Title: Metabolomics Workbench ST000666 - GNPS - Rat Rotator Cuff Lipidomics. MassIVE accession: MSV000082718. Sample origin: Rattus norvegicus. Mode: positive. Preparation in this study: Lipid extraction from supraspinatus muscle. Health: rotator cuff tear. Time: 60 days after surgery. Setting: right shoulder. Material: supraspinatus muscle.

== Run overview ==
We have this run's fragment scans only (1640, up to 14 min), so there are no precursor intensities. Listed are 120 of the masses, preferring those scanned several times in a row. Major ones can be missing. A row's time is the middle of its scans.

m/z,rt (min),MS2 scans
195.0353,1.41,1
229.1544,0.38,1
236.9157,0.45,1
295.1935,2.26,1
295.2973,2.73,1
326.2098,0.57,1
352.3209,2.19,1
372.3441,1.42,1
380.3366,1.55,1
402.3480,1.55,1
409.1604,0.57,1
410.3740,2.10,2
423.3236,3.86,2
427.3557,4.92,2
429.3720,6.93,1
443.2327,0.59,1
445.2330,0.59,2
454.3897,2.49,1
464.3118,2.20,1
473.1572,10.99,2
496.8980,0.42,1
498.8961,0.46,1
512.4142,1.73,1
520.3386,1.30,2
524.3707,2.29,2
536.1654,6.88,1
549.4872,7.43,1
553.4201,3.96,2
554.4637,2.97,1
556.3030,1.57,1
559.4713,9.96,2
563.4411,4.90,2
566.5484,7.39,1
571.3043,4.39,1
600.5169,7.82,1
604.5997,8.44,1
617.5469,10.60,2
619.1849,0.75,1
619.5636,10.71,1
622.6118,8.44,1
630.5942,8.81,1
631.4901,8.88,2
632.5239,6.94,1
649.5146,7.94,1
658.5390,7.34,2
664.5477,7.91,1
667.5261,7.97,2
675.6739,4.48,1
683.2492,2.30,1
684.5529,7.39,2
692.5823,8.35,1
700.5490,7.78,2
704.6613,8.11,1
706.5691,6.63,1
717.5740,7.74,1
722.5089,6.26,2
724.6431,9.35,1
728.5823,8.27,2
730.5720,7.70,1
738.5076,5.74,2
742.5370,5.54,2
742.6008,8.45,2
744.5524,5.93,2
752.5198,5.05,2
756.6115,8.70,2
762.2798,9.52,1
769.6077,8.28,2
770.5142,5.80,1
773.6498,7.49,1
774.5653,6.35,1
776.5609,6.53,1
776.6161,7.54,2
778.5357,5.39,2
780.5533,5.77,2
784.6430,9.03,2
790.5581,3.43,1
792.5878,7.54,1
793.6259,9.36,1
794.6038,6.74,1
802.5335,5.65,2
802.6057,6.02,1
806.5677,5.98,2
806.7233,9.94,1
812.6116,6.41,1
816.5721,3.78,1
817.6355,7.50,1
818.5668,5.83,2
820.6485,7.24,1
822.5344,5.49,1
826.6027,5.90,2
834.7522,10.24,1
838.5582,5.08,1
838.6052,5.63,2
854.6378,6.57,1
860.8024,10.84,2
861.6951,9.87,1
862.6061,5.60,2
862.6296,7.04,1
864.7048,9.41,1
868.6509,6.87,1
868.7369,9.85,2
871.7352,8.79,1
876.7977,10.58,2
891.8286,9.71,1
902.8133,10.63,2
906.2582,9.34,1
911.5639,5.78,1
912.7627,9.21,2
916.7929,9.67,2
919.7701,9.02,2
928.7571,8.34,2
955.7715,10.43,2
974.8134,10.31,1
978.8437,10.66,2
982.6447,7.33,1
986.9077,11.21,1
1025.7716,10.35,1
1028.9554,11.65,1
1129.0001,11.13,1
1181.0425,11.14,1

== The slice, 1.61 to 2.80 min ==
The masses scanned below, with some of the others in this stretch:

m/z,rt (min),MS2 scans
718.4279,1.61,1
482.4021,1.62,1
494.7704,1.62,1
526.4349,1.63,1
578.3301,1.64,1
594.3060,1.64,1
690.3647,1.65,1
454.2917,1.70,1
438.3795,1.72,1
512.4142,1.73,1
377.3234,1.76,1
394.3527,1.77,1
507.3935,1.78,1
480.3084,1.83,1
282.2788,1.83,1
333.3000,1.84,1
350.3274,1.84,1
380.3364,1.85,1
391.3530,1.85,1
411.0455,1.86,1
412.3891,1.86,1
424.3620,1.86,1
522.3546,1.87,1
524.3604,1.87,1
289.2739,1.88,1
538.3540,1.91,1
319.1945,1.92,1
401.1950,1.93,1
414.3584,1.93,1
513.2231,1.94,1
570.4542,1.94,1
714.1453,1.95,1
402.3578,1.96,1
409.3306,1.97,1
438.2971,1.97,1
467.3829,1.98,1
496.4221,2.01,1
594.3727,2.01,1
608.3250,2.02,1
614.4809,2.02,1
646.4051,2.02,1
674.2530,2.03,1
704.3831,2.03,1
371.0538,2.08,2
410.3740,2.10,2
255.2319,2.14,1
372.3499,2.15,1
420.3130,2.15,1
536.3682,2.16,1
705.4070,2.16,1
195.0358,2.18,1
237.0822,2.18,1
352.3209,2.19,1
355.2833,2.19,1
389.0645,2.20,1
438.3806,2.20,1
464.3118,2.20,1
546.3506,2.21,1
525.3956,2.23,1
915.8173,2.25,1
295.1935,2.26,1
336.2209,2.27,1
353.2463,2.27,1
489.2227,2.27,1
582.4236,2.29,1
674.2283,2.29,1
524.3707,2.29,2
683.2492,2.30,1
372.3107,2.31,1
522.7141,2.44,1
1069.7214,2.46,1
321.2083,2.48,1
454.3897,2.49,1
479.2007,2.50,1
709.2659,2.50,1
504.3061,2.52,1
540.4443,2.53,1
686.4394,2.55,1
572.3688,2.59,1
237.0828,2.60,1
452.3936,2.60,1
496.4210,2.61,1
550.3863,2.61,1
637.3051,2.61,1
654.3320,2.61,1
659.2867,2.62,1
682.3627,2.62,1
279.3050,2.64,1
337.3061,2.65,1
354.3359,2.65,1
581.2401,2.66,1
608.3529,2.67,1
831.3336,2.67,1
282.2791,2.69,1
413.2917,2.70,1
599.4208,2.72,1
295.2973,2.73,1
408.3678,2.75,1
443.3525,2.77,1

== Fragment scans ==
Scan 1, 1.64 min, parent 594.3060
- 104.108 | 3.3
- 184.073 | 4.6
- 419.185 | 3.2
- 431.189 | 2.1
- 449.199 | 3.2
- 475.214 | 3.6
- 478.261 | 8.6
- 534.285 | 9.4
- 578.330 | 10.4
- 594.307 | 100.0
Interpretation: Losses from the precursor: C2H4O2 to 534.285. Small ions: 104.108 C5H14NO+. Commonly read as 104.108 (choline), though other structures fit.

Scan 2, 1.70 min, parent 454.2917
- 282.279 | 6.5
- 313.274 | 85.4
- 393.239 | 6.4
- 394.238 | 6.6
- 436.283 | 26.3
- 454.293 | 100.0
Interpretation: [M+H]+ of LPE 16:0, C21H44NO7P (rule-based lipid annotation). Branching and the place of the chain on the backbone are not determined.

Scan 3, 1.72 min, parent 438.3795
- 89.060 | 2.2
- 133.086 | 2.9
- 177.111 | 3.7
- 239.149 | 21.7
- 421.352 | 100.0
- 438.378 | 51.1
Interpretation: Likely formula C23H48O6 ([M+NH4]+, ion C23H52NO6+).
Possible structures for C23H48O6 [M+NH4]+ (probability): 2-[2-[2-[2-(2-tridecoxyethoxy)ethoxy]ethoxy]ethoxy]ethanol, CCCCCCCCCCCCCOCCOCCOCCOCCOCCO (0.13) | CC(C)CCCCCCCCCCOCCOCCOCCOCCOCCO (0.09) | CCCCCCCCCCC(C)COCCOCCOCCOCCOCCO (in silico) (0.03) | something else (0.75)

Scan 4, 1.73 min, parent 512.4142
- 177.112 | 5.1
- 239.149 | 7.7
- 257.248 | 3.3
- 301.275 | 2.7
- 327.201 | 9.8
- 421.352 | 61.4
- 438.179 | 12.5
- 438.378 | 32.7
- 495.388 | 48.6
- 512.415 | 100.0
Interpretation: Losses from the precursor: NH3 to 495.388, C3H9NO2 to 421.352. Likely formula C26H54O8 ([M+NH4]+, ion C26H58NO8+). A better scan would help confirm this.
Possible structures for C26H54O8 [M+NH4]+ (probability): Dodecylheptaglycol, CCCCCCCCCCCCOCCOCCOCCOCCOCCOCCOCCO (0.41) | something else (0.59)

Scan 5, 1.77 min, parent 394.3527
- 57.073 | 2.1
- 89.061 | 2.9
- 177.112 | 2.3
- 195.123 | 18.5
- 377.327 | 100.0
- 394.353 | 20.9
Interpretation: Likely formula C21H44O5 ([M+NH4]+, ion C21H48NO5+).
Possible structures for C21H44O5 [M+NH4]+ (probability): 2-[2-[2-(2-tridecoxyethoxy)ethoxy]ethoxy]ethanol, CCCCCCCCCCCCCOCCOCCOCCOCCO (0.26) | 2-[2-[2-[2-(11-methyldodecoxy)ethoxy]ethoxy]ethoxy]ethanol, CC(C)CCCCCCCCCCOCCOCCOCCOCCO (0.03) | something else (0.71)

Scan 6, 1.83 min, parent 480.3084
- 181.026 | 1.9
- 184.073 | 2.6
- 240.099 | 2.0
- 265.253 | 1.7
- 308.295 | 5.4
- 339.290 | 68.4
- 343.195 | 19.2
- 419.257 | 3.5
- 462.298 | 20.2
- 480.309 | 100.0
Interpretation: [M+H]+ of LPE 18:1, C23H46NO7P (rule-based lipid annotation).

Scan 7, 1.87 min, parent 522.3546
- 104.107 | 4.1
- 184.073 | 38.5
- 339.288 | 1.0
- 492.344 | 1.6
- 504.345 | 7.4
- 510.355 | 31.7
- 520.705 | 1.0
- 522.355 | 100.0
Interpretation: Lipid: LPC 18:1 (C26H52NO7P, [M+H]+). The chain is known only by its carbons and double bonds.

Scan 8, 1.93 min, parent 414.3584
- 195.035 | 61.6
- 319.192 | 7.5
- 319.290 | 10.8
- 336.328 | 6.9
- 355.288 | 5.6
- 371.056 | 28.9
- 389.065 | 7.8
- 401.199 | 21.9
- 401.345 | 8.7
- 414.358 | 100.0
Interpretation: Best ion formula, uncertain: C24H48NO4+. A better scan would help confirm this. Some main peaks are unassigned, so the spectrum may be mixed.

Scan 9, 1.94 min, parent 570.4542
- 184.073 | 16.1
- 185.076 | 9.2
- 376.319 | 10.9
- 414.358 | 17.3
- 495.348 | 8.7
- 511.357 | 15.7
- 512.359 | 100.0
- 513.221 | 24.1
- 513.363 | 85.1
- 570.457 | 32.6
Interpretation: Best ion formula, uncertain: C29H64NO9+. A better scan would help confirm this. Some main peaks are unassigned, so the spectrum may be mixed.

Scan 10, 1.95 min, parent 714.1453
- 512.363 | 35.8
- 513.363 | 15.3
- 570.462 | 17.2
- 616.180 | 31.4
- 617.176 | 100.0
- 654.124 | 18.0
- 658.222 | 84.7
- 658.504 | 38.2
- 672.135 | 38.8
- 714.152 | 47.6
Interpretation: Losses from the precursor: C2H2O to 672.135, C2H4O2 to 654.124.

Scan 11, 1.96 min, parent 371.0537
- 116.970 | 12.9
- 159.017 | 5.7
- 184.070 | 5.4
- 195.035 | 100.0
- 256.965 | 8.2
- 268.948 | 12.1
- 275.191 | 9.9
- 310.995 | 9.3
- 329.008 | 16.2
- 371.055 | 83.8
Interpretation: Reads as metal adduct ion.

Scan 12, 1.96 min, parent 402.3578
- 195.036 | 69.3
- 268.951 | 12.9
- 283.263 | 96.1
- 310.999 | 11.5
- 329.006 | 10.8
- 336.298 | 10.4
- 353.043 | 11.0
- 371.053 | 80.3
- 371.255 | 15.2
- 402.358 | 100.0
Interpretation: Best ion formula, uncertain: C23H48NO4+. A better scan would help confirm this. Some main peaks are unassigned, so the spectrum may be mixed.

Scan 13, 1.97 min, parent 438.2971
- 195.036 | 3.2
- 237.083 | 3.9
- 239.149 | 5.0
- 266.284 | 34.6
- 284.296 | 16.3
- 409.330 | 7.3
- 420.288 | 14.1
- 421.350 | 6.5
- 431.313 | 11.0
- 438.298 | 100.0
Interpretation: Tentative: LPE O-16:1 (C21H44NO6P, [M+H]+). The chain is known only by its carbons and double bonds.

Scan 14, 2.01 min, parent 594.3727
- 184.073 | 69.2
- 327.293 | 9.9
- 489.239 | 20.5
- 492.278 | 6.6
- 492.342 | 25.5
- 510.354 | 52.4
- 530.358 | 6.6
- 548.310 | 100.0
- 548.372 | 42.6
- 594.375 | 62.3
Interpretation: Losses from the precursor: CH2O2 to 548.372. A weak lead: PC 21:1;O, C29H56NO9P, [M+H]+.

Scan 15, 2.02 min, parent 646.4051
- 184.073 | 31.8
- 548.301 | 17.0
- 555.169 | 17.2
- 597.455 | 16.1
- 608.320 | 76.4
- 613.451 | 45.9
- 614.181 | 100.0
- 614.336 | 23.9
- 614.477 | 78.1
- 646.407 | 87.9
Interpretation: Best ion formula, uncertain: C33H61NO9P+. A better scan would help confirm this. Some main peaks are unassigned, so the spectrum may be mixed.

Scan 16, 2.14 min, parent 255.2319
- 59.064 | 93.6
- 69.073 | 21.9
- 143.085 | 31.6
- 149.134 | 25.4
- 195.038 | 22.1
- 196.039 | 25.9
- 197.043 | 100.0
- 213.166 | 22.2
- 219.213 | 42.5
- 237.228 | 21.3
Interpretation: Losses from the precursor: 2 H2O to 219.213.

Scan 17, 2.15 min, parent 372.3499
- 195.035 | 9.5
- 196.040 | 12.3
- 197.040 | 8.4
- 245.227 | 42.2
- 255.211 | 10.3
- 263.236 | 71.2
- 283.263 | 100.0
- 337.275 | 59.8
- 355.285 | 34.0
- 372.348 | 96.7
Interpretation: Unassigned.

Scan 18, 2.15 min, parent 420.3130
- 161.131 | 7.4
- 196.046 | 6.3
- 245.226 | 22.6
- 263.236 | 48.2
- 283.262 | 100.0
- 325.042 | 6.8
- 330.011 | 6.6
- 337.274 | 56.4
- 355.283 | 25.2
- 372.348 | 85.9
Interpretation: Formula candidates: C22H46NO4S+, score 0.45.

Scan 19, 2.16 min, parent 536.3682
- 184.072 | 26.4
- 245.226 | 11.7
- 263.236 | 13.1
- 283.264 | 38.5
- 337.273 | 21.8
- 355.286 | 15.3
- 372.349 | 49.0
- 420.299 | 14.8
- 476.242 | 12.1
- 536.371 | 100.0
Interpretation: Lipid: LPC 19:1 (C27H54NO7P, [M+H]+). Double-bond position and branching are not determined.

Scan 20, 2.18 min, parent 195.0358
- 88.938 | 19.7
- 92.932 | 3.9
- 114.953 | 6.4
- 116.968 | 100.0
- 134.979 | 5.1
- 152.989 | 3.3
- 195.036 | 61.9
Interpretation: Reads as inorganic or metal-containing ion.

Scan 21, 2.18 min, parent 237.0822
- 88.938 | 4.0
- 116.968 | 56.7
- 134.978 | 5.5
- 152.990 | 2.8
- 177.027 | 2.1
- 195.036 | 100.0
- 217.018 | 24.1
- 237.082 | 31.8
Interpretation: Reads as inorganic or metal-containing ion.

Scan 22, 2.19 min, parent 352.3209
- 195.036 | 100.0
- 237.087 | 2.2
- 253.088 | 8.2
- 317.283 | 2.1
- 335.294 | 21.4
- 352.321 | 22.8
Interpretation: Losses from the precursor: NH3 to 335.294. The ion is C22H42NO2+. A better scan would help confirm this. Some main peaks are unassigned, so the spectrum may be mixed.

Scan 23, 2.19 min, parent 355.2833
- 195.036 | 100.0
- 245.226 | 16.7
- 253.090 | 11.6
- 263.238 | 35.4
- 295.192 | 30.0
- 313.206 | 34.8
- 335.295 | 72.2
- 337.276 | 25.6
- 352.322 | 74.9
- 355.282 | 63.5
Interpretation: Best ion formula, uncertain: C21H39O4+. Some main peaks are unassigned, so the spectrum may be mixed.

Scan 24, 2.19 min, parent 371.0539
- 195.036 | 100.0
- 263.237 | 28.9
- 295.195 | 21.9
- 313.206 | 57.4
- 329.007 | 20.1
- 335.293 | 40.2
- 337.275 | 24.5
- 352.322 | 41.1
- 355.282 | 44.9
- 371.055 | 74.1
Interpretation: Losses from the precursor: C3H6 to 329.007.

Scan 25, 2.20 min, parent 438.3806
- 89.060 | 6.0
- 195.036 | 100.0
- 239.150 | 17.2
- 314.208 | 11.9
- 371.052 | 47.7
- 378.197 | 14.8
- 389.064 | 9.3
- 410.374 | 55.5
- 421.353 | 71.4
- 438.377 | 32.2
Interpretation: Best ion formula, uncertain: C23H52NO6+. A better scan would help confirm this. Some main peaks are unassigned, so the spectrum may be mixed.

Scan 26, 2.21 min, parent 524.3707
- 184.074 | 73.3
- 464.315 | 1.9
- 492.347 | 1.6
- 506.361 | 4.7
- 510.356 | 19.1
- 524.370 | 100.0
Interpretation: The ion is C26H55NO7P+.

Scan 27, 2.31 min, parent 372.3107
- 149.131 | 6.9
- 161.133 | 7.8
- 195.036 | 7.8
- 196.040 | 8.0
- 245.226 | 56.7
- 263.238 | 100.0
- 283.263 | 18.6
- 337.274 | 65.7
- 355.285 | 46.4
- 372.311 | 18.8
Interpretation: The ion is C21H42NO4+.

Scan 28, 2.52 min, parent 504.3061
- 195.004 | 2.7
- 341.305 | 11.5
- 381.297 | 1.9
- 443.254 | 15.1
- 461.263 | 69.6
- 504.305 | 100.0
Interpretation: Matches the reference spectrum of LPE 18:0: C23H48NO7P, ion [M+Na]+. Branching and the place of the chain on the backbone are not determined.

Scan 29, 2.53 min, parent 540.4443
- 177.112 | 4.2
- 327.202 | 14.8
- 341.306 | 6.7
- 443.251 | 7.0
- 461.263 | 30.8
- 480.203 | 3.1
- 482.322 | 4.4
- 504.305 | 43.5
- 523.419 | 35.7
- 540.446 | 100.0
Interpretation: Losses from the precursor: NH3 to 523.419. Best ion formula, uncertain: C28H62NO8+. A better scan would help confirm this.

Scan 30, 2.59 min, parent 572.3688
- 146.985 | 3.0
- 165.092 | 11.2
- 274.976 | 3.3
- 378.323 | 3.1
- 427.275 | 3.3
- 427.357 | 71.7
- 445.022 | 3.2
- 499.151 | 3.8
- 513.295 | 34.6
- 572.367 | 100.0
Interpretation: Best ion formula, uncertain: C28H56NNaO7P+.

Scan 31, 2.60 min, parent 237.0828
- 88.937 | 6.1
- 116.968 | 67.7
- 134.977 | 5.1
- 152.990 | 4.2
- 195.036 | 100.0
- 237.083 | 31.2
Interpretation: Reads as inorganic or metal-containing ion.

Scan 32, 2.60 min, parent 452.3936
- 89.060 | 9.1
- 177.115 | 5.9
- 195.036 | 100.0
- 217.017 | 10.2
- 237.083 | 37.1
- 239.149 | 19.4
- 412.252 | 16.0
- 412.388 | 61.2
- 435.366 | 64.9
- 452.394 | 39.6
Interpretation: Best ion formula, uncertain: C24H54NO6+. A better scan would help confirm this. Some main peaks are unassigned, so the spectrum may be mixed.

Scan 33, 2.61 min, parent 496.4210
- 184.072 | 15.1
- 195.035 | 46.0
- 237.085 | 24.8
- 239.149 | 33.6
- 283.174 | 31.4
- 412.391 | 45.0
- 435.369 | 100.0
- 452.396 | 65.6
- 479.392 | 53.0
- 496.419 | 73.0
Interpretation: Likely formula C26H54O7 ([M+NH4]+, ion C26H58NO7+). A better scan would help confirm this.

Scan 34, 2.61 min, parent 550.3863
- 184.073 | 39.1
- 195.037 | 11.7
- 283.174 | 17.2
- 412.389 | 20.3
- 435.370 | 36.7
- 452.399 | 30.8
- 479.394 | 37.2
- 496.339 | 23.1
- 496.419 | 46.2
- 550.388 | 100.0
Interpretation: lysophosphatidylcholine; LPC 20:1; C28H56NO7P; [M+H]+. The chain is known only by its carbons and double bonds.

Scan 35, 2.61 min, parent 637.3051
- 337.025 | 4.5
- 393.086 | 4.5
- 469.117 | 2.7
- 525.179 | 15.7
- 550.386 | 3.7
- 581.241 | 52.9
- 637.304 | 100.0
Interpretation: Best ion formula, uncertain: C33H51O8P2+. This ion alone may not settle the call.

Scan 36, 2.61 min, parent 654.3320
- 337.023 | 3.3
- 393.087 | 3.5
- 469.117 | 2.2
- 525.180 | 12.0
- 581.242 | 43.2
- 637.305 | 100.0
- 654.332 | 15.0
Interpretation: Tentatively CC(C)(C)c1ccc(OP2(=O)OCC3(CO2)COP(=O)(Oc2ccc(C(C)(C)C)cc2C(C)(C)C)OC3)c(C(C)(C)C)c1 (C33H50O8P2, [M+NH4]+).
Possible structures for C33H50O8P2 [M+NH4]+ (probability): CC(C)(C)c1ccc(OP2(=O)OCC3(CO2)COP(=O)(Oc2ccc(C(C)(C)C)cc2C(C)(C)C)OC3)c(C(C)(C)C)c1 (0.63) | something else (0.37)

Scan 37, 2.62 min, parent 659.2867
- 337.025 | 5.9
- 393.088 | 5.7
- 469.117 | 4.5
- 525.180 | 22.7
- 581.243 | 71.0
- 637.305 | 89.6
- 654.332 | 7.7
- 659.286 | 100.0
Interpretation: Comes out with scan 36, and the two masses fit one molecule, C33H50O8P2, as [M+NH4]+ there and [M+Na]+ here. That would make the ion C33H50NaO8P2+.
Possible structures for C33H50O8P2 [M+Na]+ (probability): CC(C)(C)c1ccc(OP2(=O)OCC3(CO2)COP(=O)(Oc2ccc(C(C)(C)C)cc2C(C)(C)C)OC3)c(C(C)(C)C)c1 (0.48) | something else (0.52)

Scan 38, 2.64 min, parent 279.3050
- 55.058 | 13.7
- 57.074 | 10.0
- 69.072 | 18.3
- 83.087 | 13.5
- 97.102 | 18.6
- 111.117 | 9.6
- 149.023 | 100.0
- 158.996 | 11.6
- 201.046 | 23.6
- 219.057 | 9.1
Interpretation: The ion is C20H39+. Some main peaks are unassigned, so the spectrum may be mixed.

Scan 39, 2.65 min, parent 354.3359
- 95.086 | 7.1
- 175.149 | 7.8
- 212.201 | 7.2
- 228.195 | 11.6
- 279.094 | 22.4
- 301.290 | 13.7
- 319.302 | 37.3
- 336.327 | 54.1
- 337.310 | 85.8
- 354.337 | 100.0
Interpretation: The ion is C22H44NO2+.

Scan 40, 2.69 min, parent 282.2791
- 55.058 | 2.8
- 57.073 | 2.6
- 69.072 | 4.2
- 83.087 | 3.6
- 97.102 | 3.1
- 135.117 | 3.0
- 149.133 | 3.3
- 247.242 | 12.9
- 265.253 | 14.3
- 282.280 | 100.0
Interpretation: The ion is C18H36NO+. Likely class: Fatty Acyls.

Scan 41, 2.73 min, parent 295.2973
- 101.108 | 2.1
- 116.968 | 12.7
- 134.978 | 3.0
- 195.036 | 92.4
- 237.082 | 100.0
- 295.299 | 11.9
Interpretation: The ion is C20H39O+. May be an in-source fragment. Some main peaks are unassigned, so the spectrum may be mixed.

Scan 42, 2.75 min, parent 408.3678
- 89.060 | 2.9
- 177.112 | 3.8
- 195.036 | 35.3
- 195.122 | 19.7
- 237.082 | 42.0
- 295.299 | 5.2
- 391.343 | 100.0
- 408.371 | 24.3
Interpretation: Losses from the precursor: NH3 to 391.343. Likely formula C22H46O5 ([M+NH4]+, ion C22H50NO5+).
Possible structures for C22H46O5 [M+NH4]+ (probability): 2-[2-[2-(2-tetradecoxyethoxy)ethoxy]ethoxy]ethanol, CCCCCCCCCCCCCCOCCOCCOCCOCCO (0.46) | something else (0.54)

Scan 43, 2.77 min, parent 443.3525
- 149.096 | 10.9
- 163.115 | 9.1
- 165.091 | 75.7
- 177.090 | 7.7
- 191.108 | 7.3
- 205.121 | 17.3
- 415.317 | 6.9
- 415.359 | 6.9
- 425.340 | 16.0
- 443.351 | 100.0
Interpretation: Best ion formula, uncertain: C29H47O3+.
Possible structures (probability): CC(C)=CCCC(C)=CCCC(C)=CCCC(C)(O)CCc1c(C)c(O)c(C)c(C)c1O as [M+H]+ (0.05) | 13'-carboxy-alpha-tocopherol, Cc1c(C)c2c(c(C)c1O)CCC(C)(CCCC(C)CCCC(C)CCCC(C)C(=O)O)O2 as [M+H-H2O]+ (0.05) | something else (0.90)

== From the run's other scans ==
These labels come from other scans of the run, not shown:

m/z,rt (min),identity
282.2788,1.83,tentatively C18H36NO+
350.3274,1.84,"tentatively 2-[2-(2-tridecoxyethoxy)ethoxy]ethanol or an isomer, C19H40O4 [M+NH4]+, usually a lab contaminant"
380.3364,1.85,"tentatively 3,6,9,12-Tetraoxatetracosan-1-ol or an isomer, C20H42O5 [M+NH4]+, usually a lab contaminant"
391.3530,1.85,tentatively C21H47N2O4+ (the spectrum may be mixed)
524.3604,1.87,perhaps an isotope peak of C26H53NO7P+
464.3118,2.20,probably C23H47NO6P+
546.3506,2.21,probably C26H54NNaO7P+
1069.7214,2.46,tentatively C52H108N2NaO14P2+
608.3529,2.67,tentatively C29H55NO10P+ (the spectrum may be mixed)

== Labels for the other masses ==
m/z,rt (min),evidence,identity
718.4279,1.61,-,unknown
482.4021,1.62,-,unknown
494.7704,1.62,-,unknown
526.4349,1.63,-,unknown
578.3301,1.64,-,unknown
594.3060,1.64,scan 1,unknown
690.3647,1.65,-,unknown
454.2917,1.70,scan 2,"LPE 16:0, C21H44NO7P [M+H]+"
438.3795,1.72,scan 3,probably C23H48O6 [M+NH4]+
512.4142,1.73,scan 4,probably C26H54O8 [M+NH4]+
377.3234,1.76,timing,probably [M+H]+ of the molecule that gives 394.3527 (C21H44O5)
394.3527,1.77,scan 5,probably C21H44O5 [M+NH4]+
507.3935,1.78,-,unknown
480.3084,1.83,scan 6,"LPE 18:1, C23H46NO7P [M+H]+"
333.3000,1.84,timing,"probably [M+H]+ of the molecule that gives 350.3274 (tentatively 2-[2-(2-tridecoxyethoxy)ethoxy]ethanol or an isomer), usually a lab contaminant"
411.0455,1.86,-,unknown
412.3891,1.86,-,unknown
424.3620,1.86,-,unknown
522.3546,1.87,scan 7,"LPC 18:1, C26H52NO7P [M+H]+"
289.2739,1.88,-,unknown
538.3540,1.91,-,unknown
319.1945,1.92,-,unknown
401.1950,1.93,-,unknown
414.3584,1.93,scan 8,tentatively C24H48NO4+ (the spectrum may be mixed)
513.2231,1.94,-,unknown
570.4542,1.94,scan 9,tentatively C29H64NO9+ (the spectrum may be mixed)
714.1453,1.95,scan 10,unknown
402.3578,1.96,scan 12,tentatively C23H48NO4+ (the spectrum may be mixed)
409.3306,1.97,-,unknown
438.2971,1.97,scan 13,"tentatively LPE O-16:1 or an isomer, C21H44NO6P [M+H]+"
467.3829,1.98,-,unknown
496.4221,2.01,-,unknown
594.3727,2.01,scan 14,"tentatively PC 21:1;O, C29H56NO9P [M+H]+"
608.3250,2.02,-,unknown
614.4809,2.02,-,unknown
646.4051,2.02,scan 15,tentatively C33H61NO9P+ (the spectrum may be mixed)
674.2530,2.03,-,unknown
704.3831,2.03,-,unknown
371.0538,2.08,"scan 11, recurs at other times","probably a metal adduct ion (perhaps background, or a peak's tail)"
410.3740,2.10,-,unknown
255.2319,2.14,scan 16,unknown
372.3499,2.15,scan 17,unknown
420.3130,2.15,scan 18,unknown
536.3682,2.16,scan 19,"LPC 19:1, C27H54NO7P [M+H]+"
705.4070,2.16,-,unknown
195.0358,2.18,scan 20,probably an inorganic or metal-containing ion
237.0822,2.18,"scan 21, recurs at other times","probably an inorganic or metal-containing ion (perhaps background, or a peak's tail)"
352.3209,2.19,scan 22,probably C22H42NO2+ (the spectrum may be mixed)
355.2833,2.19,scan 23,tentatively C21H39O4+ (the spectrum may be mixed)
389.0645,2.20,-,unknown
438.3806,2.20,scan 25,tentatively C23H52NO6+ (the spectrum may be mixed)
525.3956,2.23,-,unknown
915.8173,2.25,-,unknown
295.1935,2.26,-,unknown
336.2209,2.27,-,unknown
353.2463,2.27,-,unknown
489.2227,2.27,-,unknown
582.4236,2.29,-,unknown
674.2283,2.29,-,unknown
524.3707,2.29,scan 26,C26H55NO7P+
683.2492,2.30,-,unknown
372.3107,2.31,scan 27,C21H42NO4+
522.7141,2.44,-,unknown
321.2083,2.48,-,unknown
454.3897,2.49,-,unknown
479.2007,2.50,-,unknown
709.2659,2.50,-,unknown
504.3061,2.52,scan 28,"putatively LPE 18:0, C23H48NO7P [M+Na]+"
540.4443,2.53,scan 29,tentatively C28H62NO8+
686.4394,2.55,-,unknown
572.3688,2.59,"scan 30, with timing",probably [M+Na]+ of the molecule that gives 550.3863 (LPC 20:1)
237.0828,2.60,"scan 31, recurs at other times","probably an inorganic or metal-containing ion (perhaps background, or a peak's tail)"
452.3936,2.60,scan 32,tentatively C24H54NO6+ (the spectrum may be mixed)
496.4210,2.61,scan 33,probably C26H54O7 [M+NH4]+
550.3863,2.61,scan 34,"LPC 20:1, C28H56NO7P [M+H]+"
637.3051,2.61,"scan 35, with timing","probably [M+H]+ of the molecule that gives 654.3320 (C33H50O8P2), usually a lab contaminant"
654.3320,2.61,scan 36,"tentatively CC(C)(C)c1ccc(OP2(=O)OCC3(CO2)COP(=O)(Oc2ccc(C(C)(C)C)cc2C(C)(C)C)OC3)c(C(C)(C)C)c1, C33H50O8P2 [M+NH4]+, usually a lab contaminant"
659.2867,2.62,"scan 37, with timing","probably [M+Na]+ of the molecule that gives 654.3320 (C33H50O8P2), usually a lab contaminant"
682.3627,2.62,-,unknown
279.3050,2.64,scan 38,probably C20H39+ (the spectrum may be mixed)
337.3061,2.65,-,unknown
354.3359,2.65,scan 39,C22H44NO2+
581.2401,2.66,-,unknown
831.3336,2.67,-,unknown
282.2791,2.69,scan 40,C18H36NO+
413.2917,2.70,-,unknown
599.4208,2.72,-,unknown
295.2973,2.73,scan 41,probably C20H39O+ (the spectrum may be mixed)
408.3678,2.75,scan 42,probably C22H46O5 [M+NH4]+
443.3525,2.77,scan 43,tentatively C29H47O3+

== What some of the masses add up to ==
- At 1.77 min, 2 masses probably come from one molecule, C21H44O5: 394.3527 [M+NH4]+ and 377.3234 [M+H]+.
- At 1.84 min, 2 masses probably come from one molecule, tentatively 2-[2-(2-tridecoxyethoxy)ethoxy]ethanol or an isomer (C19H40O4), usually a lab contaminant: 350.3274 [M+NH4]+ and 333.3000 [M+H]+.
- At 2.61 min, 2 masses probably come from one molecule, LPC 20:1 (C28H56NO7P): 550.3863 [M+H]+ and 572.3688 [M+Na]+.
- At 2.61 min, 3 masses probably come from one molecule, tentatively CC(C)(C)c1ccc(OP2(=O)OCC3(CO2)COP(=O)(Oc2ccc(C(C)(C)C)cc2C(C)(C)C)OC3)c(C(C)(C)C)c1 (C33H50O8P2), usually a lab contaminant: 654.3320 [M+NH4]+, 637.3051 [M+H]+ and 659.2867 [M+Na]+.